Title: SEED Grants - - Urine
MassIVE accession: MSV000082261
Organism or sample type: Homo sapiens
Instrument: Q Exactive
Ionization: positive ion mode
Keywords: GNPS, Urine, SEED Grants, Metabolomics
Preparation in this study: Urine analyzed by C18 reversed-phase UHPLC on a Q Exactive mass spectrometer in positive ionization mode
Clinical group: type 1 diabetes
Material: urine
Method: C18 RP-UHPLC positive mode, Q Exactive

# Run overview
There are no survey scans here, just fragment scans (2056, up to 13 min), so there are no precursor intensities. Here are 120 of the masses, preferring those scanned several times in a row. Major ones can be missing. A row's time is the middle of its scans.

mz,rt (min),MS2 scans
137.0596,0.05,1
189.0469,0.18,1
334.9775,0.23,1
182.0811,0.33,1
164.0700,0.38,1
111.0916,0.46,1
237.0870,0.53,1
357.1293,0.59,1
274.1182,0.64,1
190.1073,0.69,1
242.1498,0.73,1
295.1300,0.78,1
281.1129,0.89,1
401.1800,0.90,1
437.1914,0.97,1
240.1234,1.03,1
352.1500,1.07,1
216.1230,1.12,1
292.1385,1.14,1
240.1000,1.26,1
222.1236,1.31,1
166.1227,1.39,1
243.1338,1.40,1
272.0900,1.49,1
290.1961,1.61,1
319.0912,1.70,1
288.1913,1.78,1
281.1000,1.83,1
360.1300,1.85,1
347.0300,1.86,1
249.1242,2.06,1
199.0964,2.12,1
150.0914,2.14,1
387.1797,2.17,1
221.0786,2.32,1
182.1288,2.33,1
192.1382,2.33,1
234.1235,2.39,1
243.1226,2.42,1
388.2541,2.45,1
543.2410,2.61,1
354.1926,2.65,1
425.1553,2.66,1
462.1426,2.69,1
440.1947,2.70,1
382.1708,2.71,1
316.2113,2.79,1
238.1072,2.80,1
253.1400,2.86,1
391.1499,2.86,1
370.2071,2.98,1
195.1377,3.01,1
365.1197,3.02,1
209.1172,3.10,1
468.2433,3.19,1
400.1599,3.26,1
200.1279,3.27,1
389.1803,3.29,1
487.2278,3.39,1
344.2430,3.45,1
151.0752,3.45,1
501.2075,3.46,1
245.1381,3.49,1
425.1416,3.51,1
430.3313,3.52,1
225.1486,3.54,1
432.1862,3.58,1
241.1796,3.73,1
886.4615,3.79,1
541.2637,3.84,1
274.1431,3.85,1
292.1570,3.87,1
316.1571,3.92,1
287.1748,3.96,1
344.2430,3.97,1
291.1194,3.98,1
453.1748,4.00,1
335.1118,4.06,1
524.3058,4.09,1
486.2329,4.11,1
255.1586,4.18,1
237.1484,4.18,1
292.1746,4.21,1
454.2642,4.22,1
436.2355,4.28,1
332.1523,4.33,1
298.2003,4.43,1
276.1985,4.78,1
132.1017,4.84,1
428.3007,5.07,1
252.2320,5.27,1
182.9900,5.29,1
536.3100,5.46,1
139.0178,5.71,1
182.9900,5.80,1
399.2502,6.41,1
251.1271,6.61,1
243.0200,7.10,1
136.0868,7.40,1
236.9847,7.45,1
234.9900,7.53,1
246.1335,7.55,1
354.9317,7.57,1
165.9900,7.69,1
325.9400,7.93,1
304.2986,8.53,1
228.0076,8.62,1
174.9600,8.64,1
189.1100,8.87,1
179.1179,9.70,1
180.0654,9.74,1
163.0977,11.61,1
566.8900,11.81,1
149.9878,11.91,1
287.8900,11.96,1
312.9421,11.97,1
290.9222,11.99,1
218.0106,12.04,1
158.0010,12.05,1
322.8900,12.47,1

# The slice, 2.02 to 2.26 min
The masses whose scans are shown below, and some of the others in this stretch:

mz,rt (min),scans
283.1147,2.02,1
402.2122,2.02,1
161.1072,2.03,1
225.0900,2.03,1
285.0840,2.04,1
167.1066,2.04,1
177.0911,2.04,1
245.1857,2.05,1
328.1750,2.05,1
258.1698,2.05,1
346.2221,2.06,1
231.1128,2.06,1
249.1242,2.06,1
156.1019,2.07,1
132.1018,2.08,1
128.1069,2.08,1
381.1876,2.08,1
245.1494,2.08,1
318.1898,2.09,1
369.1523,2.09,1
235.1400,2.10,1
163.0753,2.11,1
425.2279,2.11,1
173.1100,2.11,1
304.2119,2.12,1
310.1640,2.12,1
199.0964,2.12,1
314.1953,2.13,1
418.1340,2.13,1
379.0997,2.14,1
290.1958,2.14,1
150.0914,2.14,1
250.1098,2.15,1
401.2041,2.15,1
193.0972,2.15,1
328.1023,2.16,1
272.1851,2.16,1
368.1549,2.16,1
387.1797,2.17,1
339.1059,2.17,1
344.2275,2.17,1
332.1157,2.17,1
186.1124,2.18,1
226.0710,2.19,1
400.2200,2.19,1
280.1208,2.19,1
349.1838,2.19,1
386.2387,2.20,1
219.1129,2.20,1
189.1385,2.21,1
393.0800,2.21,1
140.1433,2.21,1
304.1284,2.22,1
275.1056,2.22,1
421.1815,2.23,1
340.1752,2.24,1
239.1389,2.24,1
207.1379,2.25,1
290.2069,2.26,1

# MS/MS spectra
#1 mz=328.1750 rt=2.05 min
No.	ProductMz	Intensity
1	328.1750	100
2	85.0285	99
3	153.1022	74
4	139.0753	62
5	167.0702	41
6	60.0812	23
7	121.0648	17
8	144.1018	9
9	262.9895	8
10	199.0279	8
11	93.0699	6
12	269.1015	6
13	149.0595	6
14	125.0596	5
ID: C16H26NO6+; most likely C16H25NO6 as [M+H]+. No structure assigned. Likely class: Fatty Acyls.
Peak formulas, by exact mass:
- 60.0812 C3H10N+
- 85.0285 C4H5O2+
- 93.0699 C7H9+
- 121.0648 C8H9O+
- 125.0596 C7H9O2+
- 139.0753 C8H11O2+
- 144.1018 C7H14NO2+
- 149.0595 C9H9O2+
- 167.0702 C9H11O3+
- 269.1015 C13H17O6+ (loss of C3H9N)
- 328.1750 C16H26NO6+ precursor

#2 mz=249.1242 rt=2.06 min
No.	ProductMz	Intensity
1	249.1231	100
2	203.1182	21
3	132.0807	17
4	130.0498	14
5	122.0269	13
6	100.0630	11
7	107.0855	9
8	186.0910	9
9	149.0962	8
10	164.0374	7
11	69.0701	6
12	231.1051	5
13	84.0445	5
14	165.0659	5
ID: Ion formula probably C13H17N2O3+. This ion alone may not settle the call.
Peak formulas, by exact mass:
- 69.0701 C5H9+
- 84.0445 C4H6NO+
- 107.0855 C8H11+
- 130.0498 C5H8NO3+
- 132.0807 C9H10N+
- 149.0962 C10H13O+
- 165.0659 C8H9N2O2+ (loss of C5H8O)
- 186.0910 C12H12NO+ (loss of CH5NO2)
- 203.1182 C12H15N2O+ (loss of CH2O2)
- 249.1231 C13H17N2O3+ precursor

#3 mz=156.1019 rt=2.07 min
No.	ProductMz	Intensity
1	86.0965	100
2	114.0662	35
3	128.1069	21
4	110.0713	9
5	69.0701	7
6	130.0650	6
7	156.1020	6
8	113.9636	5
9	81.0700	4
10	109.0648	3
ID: Composition C8H14NO2+; not identified further.
Ranked candidates:
- 0.12 N-Acetyl-allo-isoleucine, CCC(C)C(NC(C)=O)C(=O)O as [M+H-H2O]+
- 0.07 4-butyl-2-methyl-4H-1,3-oxazol-5-one, CCCCC1N=C(C)OC1=O as [M+H]+
- 0.06 N-acetyl-l-leucine, CC(=O)NC(CC(C)C)C(=O)O as [M+H-H2O]+
- 0.05 4-[(2S)-butan-2-yl]-2-methyl-4H-1,3-oxazol-5-one, CCC(C)C1N=C(C)OC1=O as [M+H]+
- 0.04 2-methyl-4-(2-methylpropyl)-4H-1,3-oxazol-5-one, CC1=NC(CC(C)C)C(=O)O1 as [M+H]+
- 0.66 none of these
Peak formulas, by exact mass:
- 69.0701 C5H9+ (loss of C3H5NO2)
- 86.0965 C5H12N+ (loss of C3H2O2)
- 128.1069 C7H14NO+ (loss of CO)
- 156.1020 C8H14NO2+ precursor

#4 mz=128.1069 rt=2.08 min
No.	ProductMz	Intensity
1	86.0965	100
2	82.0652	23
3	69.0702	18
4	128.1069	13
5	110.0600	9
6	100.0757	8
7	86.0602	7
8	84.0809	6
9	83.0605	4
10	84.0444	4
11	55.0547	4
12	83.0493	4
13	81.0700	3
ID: Composition C7H14NO+; not identified further.
Ranked candidates:
- 0.24 3-Amino-5-methylhexanoic acid, CC(C)CC(N)CC(=O)O as [M+H-H2O]+
- 0.05 4-butylazetidin-2-one, CCCCC1CC(=O)N1 as [M+H]+
- 0.04 3-Amino-4-methylhexanoic acid, CCC(C)C(N)CC(=O)O as [M+H-H2O]+
- 0.03 4-(2-methylpropyl)azetidin-2-one, CC(C)CC1CC(=O)N1 as [M+H]+
- 0.64 none of these
Peak formulas, by exact mass:
- 69.0702 C5H9+ (loss of C2H5NO)
- 82.0652 C5H8N+ (loss of C2H6O)
- 84.0444 C4H6NO+ (loss of C3H8)
- 84.0809 C5H10N+ (loss of C2H4O)
- 86.0602 C4H8NO+ (loss of C3H6)
- 86.0965 C5H12N+ (loss of C2H2O)
- 100.0757 C5H10NO+ (loss of C2H4)
- 128.1069 C7H14NO+ precursor

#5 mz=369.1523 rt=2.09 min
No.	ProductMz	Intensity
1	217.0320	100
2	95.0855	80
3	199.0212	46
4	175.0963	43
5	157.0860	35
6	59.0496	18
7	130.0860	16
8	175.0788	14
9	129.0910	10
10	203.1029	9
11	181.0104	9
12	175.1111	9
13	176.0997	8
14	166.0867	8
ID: Ion formula probably C16H26NaO8+. This ion alone may not settle the call.
Peak formulas, by exact mass:
- 59.0496 C3H7O+
- 95.0855 C7H11+
- 129.0910 C7H13O2+
- 157.0860 C8H13O3+
- 175.0963 C8H15O4+
- 175.1111 C12H15O+
- 181.0104 C6H6NaO5+
- 199.0212 C6H8NaO6+
- 217.0320 C6H10NaO7+

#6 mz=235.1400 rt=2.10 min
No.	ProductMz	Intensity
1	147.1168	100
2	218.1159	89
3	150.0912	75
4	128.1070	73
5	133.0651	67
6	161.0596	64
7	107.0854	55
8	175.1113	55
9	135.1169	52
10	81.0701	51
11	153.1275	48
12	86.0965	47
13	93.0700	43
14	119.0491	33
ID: Low-mass fragments fit 153.1275 C10H17O+, 135.1169 C10H15+, 128.1070 C7H14NO+, 107.0854 C8H11+, 93.0700 C7H9+, 86.0965 C5H12N+, 81.0701 C6H9+. Often a marker: 86.0965 (leucine or isoleucine immonium); isomers are possible. No confident formula. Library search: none.

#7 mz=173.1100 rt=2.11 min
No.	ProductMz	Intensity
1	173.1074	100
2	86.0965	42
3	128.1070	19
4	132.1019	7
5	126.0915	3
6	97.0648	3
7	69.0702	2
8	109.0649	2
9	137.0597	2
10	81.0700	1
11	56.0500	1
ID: Low-mass fragments fit 86.0965 C5H12N+, 69.0702 C5H9+. Often a marker: 86.0965 (leucine or isoleucine immonium); isomers are possible. No confident formula. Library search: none.

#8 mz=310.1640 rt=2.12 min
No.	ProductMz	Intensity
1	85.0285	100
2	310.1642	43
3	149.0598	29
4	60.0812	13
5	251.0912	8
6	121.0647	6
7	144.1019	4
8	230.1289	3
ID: Composition C16H24NO5+; not identified further. Likely class: Fatty Acyls.
Peak formulas, by exact mass:
- 60.0812 C3H10N+
- 85.0285 C4H5O2+
- 121.0647 C8H9O+
- 149.0598 C9H9O2+
- 251.0912 C13H15O5+ (loss of C3H9N)
- 310.1642 C16H24NO5+ precursor

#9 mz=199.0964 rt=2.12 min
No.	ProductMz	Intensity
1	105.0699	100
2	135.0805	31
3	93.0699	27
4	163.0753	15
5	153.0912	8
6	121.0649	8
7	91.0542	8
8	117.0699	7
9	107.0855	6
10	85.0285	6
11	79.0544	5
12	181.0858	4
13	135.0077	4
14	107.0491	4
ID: C10H15O4+; most likely C10H14O4 as [M+H]+. No structure assigned.
Peak formulas, by exact mass:
- 79.0544 C6H7+
- 85.0285 C4H5O2+
- 91.0542 C7H7+
- 93.0699 C7H9+
- 105.0699 C8H9+ (loss of C2H6O4)
- 107.0491 C7H7O+ (loss of C3H8O3)
- 107.0855 C8H11+ (loss of C2H4O4)
- 117.0699 C9H9+
- 121.0649 C8H9O+ (loss of C2H6O3)
- 135.0805 C9H11O+ (loss of CH2O2 + H2O)
- 153.0912 C9H13O2+ (loss of CH2O2)
- 163.0753 C10H11O2+ (loss of 2 H2O)
- 181.0858 C10H13O3+ (loss of H2O)

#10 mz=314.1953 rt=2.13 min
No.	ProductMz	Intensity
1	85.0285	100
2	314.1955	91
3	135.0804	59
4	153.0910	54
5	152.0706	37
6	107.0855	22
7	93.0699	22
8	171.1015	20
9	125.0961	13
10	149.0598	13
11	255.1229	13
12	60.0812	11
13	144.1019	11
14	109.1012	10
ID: CAR 9:2;O, C16H27NO5, [M+H]+; acylcarnitine by its class-specific fragments.
Peak formulas, by exact mass:
- 60.0812 C3H10N+
- 85.0285 C4H5O2+
- 93.0699 C7H9+
- 107.0855 C8H11+
- 109.1012 C8H13+
- 125.0961 C8H13O+
- 135.0804 C9H11O+
- 144.1019 C7H14NO2+
- 149.0598 C9H9O2+
- 152.0706 C8H10NO2+
- 153.0910 C9H13O2+
- 171.1015 C9H15O3+
- 255.1229 C13H19O5+ (loss of C3H9N)
- 314.1955 C16H28NO5+ precursor

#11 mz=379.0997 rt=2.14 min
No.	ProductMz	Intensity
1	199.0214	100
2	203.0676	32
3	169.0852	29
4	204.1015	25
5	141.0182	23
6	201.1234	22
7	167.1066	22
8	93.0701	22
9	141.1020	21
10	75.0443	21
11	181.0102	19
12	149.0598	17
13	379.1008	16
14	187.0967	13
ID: Ion formula probably C16H20NaO9+. This ion alone may not settle the call.
Peak formulas, by exact mass:
- 75.0443 C3H7O2+
- 93.0701 C7H9+
- 141.0182 C6H5O4+
- 149.0598 C9H9O2+
- 167.1066 C10H15O2+
- 169.0852 C9H13O3+
- 181.0102 C6H6NaO5+
- 187.0967 C9H15O4+
- 199.0214 C6H8NaO6+
- 203.0676 C10H12NaO3+
- 379.1008 C16H20NaO9+ precursor

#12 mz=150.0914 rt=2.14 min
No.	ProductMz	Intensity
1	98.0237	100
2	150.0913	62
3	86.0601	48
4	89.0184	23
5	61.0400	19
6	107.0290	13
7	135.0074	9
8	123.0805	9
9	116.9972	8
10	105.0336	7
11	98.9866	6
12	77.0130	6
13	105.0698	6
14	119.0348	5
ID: Ion formula probably C9H12NO+. Much of the strong signal is not assigned to this ion.

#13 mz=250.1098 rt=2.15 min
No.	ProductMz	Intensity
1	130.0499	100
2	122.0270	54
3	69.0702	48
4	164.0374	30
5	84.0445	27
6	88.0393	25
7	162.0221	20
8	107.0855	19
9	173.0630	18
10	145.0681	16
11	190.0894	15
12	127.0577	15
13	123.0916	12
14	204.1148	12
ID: C10H20NO4S+; most likely C10H19NO4S as [M+H]+. No structure assigned.
Peak formulas, by exact mass:
- 69.0702 C5H9+
- 84.0445 C4H6NO+
- 88.0393 C3H6NO2+
- 107.0855 C8H11+
- 122.0270 C3H8NO2S+
- 127.0577 C7H11S+
- 130.0499 C5H8NO3+
- 145.0681 C7H13OS+
- 162.0221 C5H8NO3S+ (loss of C5H12O)
- 164.0374 C5H10NO3S+ (loss of C5H10O)
- 173.0630 C8H13O2S+ (loss of C2H7NO2)
- 190.0894 C8H16NO2S+ (loss of C2H4O2)

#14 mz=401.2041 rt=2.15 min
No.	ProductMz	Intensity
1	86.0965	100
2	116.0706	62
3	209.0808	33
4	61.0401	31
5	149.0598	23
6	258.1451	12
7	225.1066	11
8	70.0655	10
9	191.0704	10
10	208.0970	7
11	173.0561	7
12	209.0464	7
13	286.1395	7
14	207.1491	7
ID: C17H29N4O7+; most likely C17H28N4O7 as [M+H]+. No structure assigned.
Peak formulas, by exact mass:
- 70.0655 C4H8N+
- 86.0965 C5H12N+
- 116.0706 C5H10NO2+
- 149.0598 C9H9O2+
- 173.0561 C6H9N2O4+
- 191.0704 C11H11O3+
- 207.1491 C12H19N2O+
- 208.0970 C11H14NO3+
- 209.0808 C11H13O4+
- 258.1451 C11H20N3O4+
- 286.1395 C12H20N3O5+

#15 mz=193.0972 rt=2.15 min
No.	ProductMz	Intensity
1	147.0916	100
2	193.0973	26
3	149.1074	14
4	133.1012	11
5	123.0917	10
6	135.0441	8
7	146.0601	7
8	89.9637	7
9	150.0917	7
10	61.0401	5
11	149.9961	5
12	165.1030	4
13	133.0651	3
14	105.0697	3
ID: Composition C10H13N2O2+; not identified further.
Peak formulas, by exact mass:
- 123.0917 C7H11N2+ (loss of C3H2O2)
- 135.0441 C8H7O2+ (loss of C2H6N2)
- 146.0601 C9H8NO+ (loss of CH5NO)
- 147.0916 C9H11N2+ (loss of CH2O2)
- 149.1074 C9H13N2+ (loss of CO2)
- 150.0917 C9H12NO+ (loss of HNCO)
- 165.1030 C9H13N2O+ (loss of CO)
- 193.0973 C10H13N2O2+ precursor

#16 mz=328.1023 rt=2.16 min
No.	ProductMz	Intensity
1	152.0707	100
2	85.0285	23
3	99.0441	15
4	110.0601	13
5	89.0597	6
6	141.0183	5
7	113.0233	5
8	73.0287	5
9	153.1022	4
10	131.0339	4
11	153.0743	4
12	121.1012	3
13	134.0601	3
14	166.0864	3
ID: Formula C14H17NO8, ion [M+H]+. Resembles Acetaminophen glucuronide (CC(=O)Nc1ccc(OC2OC(C(=O)O)C(O)C(O)C2O)cc1) but not peak for peak; possibly an isomer. Belongs to Organic oxygen compounds / Organooxygen compounds.
Peak formulas, by exact mass:
- 73.0287 C3H5O2+
- 85.0285 C4H5O2+
- 110.0601 C6H8NO+
- 113.0233 C5H5O3+
- 131.0339 C5H7O4+
- 141.0183 C6H5O4+
- 152.0707 C8H10NO2+

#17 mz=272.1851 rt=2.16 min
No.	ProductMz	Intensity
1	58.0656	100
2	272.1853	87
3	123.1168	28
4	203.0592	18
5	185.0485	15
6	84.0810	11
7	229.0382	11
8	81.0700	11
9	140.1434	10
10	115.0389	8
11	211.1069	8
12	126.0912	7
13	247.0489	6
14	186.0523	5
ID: C14H26NO4+; most likely C14H25NO4 as [M+H]+. No structure assigned. Likely class: Fatty Acyls.
Ranked candidates for C14H25NO4 [M+H]+:
- 0.25 COC(=O)CCC(=O)OC1CC(C)(C)NC(C)(C)C1
- 0.23 CC1(C)CC(OC(=O)CCCC(=O)O)CC(C)(C)N1
- 0.04 CC(CC(=O)OC1CC(C)(C)NC(C)(C)C1)C(=O)O
- 0.48 none of these
Peak formulas, by exact mass:
- 58.0656 C3H8N+
- 81.0700 C6H9+
- 84.0810 C5H10N+
- 115.0389 C5H7O3+
- 123.1168 C9H15+
- 126.0912 C7H12NO+
- 140.1434 C9H18N+
- 272.1853 C14H26NO4+ precursor

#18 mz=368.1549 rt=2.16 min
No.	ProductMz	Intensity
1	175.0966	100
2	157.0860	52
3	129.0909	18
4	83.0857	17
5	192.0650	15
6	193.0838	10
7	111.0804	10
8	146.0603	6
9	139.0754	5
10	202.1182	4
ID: C14H26NO10+; most likely C14H22O10 as [M+NH4]+. No structure assigned.
Ranked candidates for C14H22O10 [M+NH4]+:
- 0.16 O=C(O)CCCCCCC(=O)OC1OC(C(=O)O)C(O)C(O)C1O (in silico)
- 0.84 none of these
Peak formulas, by exact mass:
- 83.0857 C6H11+
- 111.0804 C7H11O+
- 129.0909 C7H13O2+
- 139.0754 C8H11O2+
- 157.0860 C8H13O3+
- 175.0966 C8H15O4+
- 192.0650 C10H10NO3+

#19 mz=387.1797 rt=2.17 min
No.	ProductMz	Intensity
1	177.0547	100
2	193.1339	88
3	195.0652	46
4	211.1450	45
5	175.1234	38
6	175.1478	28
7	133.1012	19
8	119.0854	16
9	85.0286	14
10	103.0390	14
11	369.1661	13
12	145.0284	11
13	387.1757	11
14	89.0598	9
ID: Composition C22H27O6+; not identified further.
Peak formulas, by exact mass:
- 85.0286 C4H5O2+
- 103.0390 C4H7O3+
- 119.0854 C9H11+
- 133.1012 C10H13+
- 145.0284 C9H5O2+
- 175.1478 C13H19+
- 177.0547 C10H9O3+
- 195.0652 C10H11O4+
- 387.1757 C22H27O6+ precursor

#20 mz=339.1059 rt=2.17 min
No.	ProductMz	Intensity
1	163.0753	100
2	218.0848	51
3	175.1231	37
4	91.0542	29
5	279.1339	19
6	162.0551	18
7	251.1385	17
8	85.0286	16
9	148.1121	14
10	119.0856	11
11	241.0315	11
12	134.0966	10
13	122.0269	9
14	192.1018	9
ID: Low-mass fragments fit 148.1121 C10H14N+, 134.0966 C9H12N+, 119.0856 C9H11+, 91.0542 C7H7+, 85.0286 C4H5O2+. Often a marker: 91.0542 (benzyl or tropylium); isomers are possible. No confident formula. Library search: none.

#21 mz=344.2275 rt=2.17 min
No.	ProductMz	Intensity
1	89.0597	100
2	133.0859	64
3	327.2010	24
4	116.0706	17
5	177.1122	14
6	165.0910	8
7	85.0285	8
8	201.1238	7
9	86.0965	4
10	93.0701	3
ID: [M+NH4]+ of C14H30O8: heptaethylene glycol, OCCOCCOCCOCCOCCOCCOCCO. Likely class: Organooxygen compounds.
Ranked candidates for C14H30O8 [M+NH4]+:
- 0.94 heptaethylene glycol, OCCOCCOCCOCCOCCOCCOCCO
- 0.06 none of these
Peak formulas, by exact mass:
- 85.0285 C4H5O2+
- 89.0597 C4H9O2+
- 133.0859 C6H13O3+
- 165.0910 C10H13O2+
- 177.1122 C8H17O4+
- 327.2010 C14H31O8+ (loss of NH3)

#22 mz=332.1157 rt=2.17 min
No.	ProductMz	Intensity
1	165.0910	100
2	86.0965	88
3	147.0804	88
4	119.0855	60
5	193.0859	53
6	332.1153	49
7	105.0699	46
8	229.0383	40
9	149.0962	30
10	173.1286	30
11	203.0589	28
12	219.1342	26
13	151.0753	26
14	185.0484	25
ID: C14H22NO6S+; most likely C14H21NO6S as [M+H]+. No structure assigned. Likely class: Carboxylic acids and derivatives.
Peak formulas, by exact mass:
- 86.0965 C5H12N+
- 105.0699 C8H9+
- 119.0855 C9H11+
- 147.0804 C10H11O+
- 149.0962 C10H13O+
- 151.0753 C9H11O2+
- 165.0910 C10H13O2+
- 185.0484 C5H13O5S+
- 193.0859 C11H13O3+
- 332.1153 C14H22NO6S+ precursor

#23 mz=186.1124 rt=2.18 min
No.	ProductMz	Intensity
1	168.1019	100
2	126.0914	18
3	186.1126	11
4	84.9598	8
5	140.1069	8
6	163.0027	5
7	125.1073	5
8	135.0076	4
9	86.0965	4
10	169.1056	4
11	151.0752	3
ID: C9H16NO3+; most likely C9H15NO3 as [M+H]+. No structure assigned.
Peak formulas, by exact mass:
- 126.0914 C7H12NO+ (loss of C2H4O2)
- 140.1069 C8H14NO+ (loss of CH2O2)
- 168.1019 C9H14NO2+ (loss of H2O)
- 186.1126 C9H16NO3+ precursor

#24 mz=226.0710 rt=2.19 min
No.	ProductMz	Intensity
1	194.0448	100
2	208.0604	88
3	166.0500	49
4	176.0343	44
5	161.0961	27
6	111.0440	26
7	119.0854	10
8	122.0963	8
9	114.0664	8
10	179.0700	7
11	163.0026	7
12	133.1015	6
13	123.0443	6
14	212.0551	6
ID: C10H12NO5+; most likely C10H11NO5 as [M+H]+. No structure assigned.
Peak formulas, by exact mass:
- 111.0440 C6H7O2+
- 119.0854 C9H11+
- 123.0443 C7H7O2+
- 166.0500 C8H8NO3+ (loss of C2H4O2)
- 176.0343 C9H6NO3+
- 194.0448 C9H8NO4+ (loss of CH4O)
- 208.0604 C10H10NO4+ (loss of H2O)
- 212.0551 C9H10NO5+ (loss of CH2)

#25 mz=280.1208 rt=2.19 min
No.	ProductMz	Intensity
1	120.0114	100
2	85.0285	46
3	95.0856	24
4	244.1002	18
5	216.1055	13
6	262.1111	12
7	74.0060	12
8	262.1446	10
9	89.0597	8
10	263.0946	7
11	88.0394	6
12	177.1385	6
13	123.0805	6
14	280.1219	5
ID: C11H22NO5S+; most likely C11H21NO5S as [M+H]+. No structure assigned. Likely class: Carboxylic acids and derivatives.
Ranked candidates for C11H21NO5S [M+H]+:
- 0.15 CCCCCC(O)C(SCC(N)C(=O)O)C(=O)O (in silico)
- 0.85 none of these
Peak formulas, by exact mass:
- 74.0060 C2H4NS+
- 85.0285 C4H5O2+
- 88.0394 C3H6NO2+
- 89.0597 C4H9O2+
- 95.0856 C7H11+
- 120.0114 C3H6NO2S+
- 123.0805 C8H11O+
- 216.1055 C10H18NO2S+ (loss of CH2O2 + H2O)
- 244.1002 C11H18NO3S+ (loss of 2 H2O)
- 262.1111 C11H20NO4S+ (loss of H2O)
- 263.0946 C11H19O5S+ (loss of NH3)
- 280.1219 C11H22NO5S+ precursor

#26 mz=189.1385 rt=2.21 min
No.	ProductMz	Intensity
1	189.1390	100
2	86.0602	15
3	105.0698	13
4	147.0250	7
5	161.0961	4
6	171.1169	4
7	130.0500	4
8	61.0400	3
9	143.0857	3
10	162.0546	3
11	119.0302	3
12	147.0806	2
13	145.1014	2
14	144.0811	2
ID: Ion formula probably C12H17N2+.

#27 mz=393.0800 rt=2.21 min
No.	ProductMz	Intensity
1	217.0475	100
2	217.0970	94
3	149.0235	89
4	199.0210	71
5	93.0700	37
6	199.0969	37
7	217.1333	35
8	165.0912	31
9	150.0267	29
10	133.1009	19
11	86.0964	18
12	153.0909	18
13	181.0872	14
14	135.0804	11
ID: Losses from the precursor: C6H8O6 to 217.0475. Low-mass fragments fit 165.0912 C10H13O2+, 135.0804 C9H11O+, 133.1009 C10H13+, 93.0700 C7H9+, 86.0964 C5H12N+. Often a marker: 86.0964 (leucine or isoleucine immonium); isomers are possible. No confident formula. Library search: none.

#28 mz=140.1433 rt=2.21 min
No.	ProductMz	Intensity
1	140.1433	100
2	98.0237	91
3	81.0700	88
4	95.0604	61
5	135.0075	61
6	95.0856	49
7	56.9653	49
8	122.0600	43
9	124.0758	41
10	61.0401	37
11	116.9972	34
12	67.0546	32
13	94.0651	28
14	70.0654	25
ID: Composition C9H18N+; not identified further. Much of the strong signal is not assigned to this ion.

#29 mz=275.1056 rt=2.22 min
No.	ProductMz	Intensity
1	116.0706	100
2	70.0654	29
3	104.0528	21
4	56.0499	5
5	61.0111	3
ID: C11H19N2O4S+; most likely C11H18N2O4S as [M+H]+. No structure assigned. Likely class: Carboxylic acids and derivatives.
Ranked candidates for C11H18N2O4S [M+H]+:
- 0.23 CSCCC(NC=O)C(=O)N1CCCC1C(=O)O (in silico)
- 0.77 none of these
Peak formulas, by exact mass:
- 56.0499 C3H6N+
- 70.0654 C4H8N+
- 104.0528 C4H10NS+
- 116.0706 C5H10NO2+

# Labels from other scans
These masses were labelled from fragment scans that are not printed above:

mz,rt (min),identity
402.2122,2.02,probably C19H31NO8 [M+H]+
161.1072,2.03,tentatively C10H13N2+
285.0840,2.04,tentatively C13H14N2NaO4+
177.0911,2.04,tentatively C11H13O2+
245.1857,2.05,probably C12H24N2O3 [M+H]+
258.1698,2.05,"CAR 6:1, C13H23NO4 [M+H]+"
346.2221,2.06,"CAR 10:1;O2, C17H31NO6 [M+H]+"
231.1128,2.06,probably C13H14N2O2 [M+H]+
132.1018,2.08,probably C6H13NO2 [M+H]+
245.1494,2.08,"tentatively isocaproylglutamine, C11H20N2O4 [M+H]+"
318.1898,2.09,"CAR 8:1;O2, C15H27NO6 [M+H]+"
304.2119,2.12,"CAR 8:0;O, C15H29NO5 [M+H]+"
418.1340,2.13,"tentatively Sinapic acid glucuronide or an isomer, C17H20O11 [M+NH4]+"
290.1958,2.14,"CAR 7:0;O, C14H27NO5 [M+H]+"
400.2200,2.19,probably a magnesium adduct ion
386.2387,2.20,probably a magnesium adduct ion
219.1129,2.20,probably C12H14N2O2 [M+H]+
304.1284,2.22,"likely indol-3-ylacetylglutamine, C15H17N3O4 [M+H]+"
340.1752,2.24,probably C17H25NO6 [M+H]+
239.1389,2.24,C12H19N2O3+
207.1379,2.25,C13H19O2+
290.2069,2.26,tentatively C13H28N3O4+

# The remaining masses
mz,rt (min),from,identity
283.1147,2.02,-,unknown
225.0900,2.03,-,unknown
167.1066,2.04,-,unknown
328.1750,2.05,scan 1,probably C16H25NO6 [M+H]+
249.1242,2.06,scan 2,tentatively C13H17N2O3+
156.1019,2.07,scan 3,C8H14NO2+
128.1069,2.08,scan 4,C7H14NO+
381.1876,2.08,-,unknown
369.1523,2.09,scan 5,tentatively C16H26NaO8+
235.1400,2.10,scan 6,unknown
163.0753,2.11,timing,probably [M+H-2H2O]+ of the molecule that gives 199.0964 (C10H14O4)
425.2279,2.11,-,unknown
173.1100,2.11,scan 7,unknown
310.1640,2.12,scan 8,C16H24NO5+
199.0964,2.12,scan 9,probably C10H14O4 [M+H]+
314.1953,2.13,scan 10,"CAR 9:2;O, C16H27NO5 [M+H]+"
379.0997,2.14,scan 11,tentatively C16H20NaO9+
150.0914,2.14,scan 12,tentatively C9H12NO+ (the spectrum may be mixed)
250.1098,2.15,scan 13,probably C10H19NO4S [M+H]+
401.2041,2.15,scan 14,probably C17H28N4O7 [M+H]+
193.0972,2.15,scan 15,C10H13N2O2+
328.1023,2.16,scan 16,"tentatively Acetaminophen glucuronide or an isomer, C14H17NO8 [M+H]+"
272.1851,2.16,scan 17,probably C14H25NO4 [M+H]+
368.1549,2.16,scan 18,probably C14H22O10 [M+NH4]+
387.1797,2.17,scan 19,C22H27O6+
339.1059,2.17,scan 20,unknown
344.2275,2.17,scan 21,"heptaethylene glycol, C14H30O8 [M+NH4]+, usually a lab contaminant"
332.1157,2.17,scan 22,probably C14H21NO6S [M+H]+
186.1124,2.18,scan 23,probably C9H15NO3 [M+H]+
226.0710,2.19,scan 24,probably C10H11NO5 [M+H]+
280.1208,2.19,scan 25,probably C11H21NO5S [M+H]+
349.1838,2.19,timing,"probably [M+Na]+ of the molecule that gives 344.2275 (heptaethylene glycol), usually a lab contaminant"
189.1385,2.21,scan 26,tentatively C12H17N2+
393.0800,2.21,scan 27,unknown
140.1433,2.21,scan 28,probably C9H18N+ (the spectrum may be mixed)
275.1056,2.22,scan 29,probably C11H18N2O4S [M+H]+
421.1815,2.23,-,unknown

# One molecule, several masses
- At 2.12 min, 2 masses probably come from one molecule, C10H14O4: 199.0964 [M+H]+ and 163.0753 [M+H-2H2O]+.
- At 2.17 min, 2 masses probably come from one molecule, heptaethylene glycol (C14H30O8), usually a lab contaminant: 344.2275 [M+NH4]+ and 349.1838 [M+Na]+.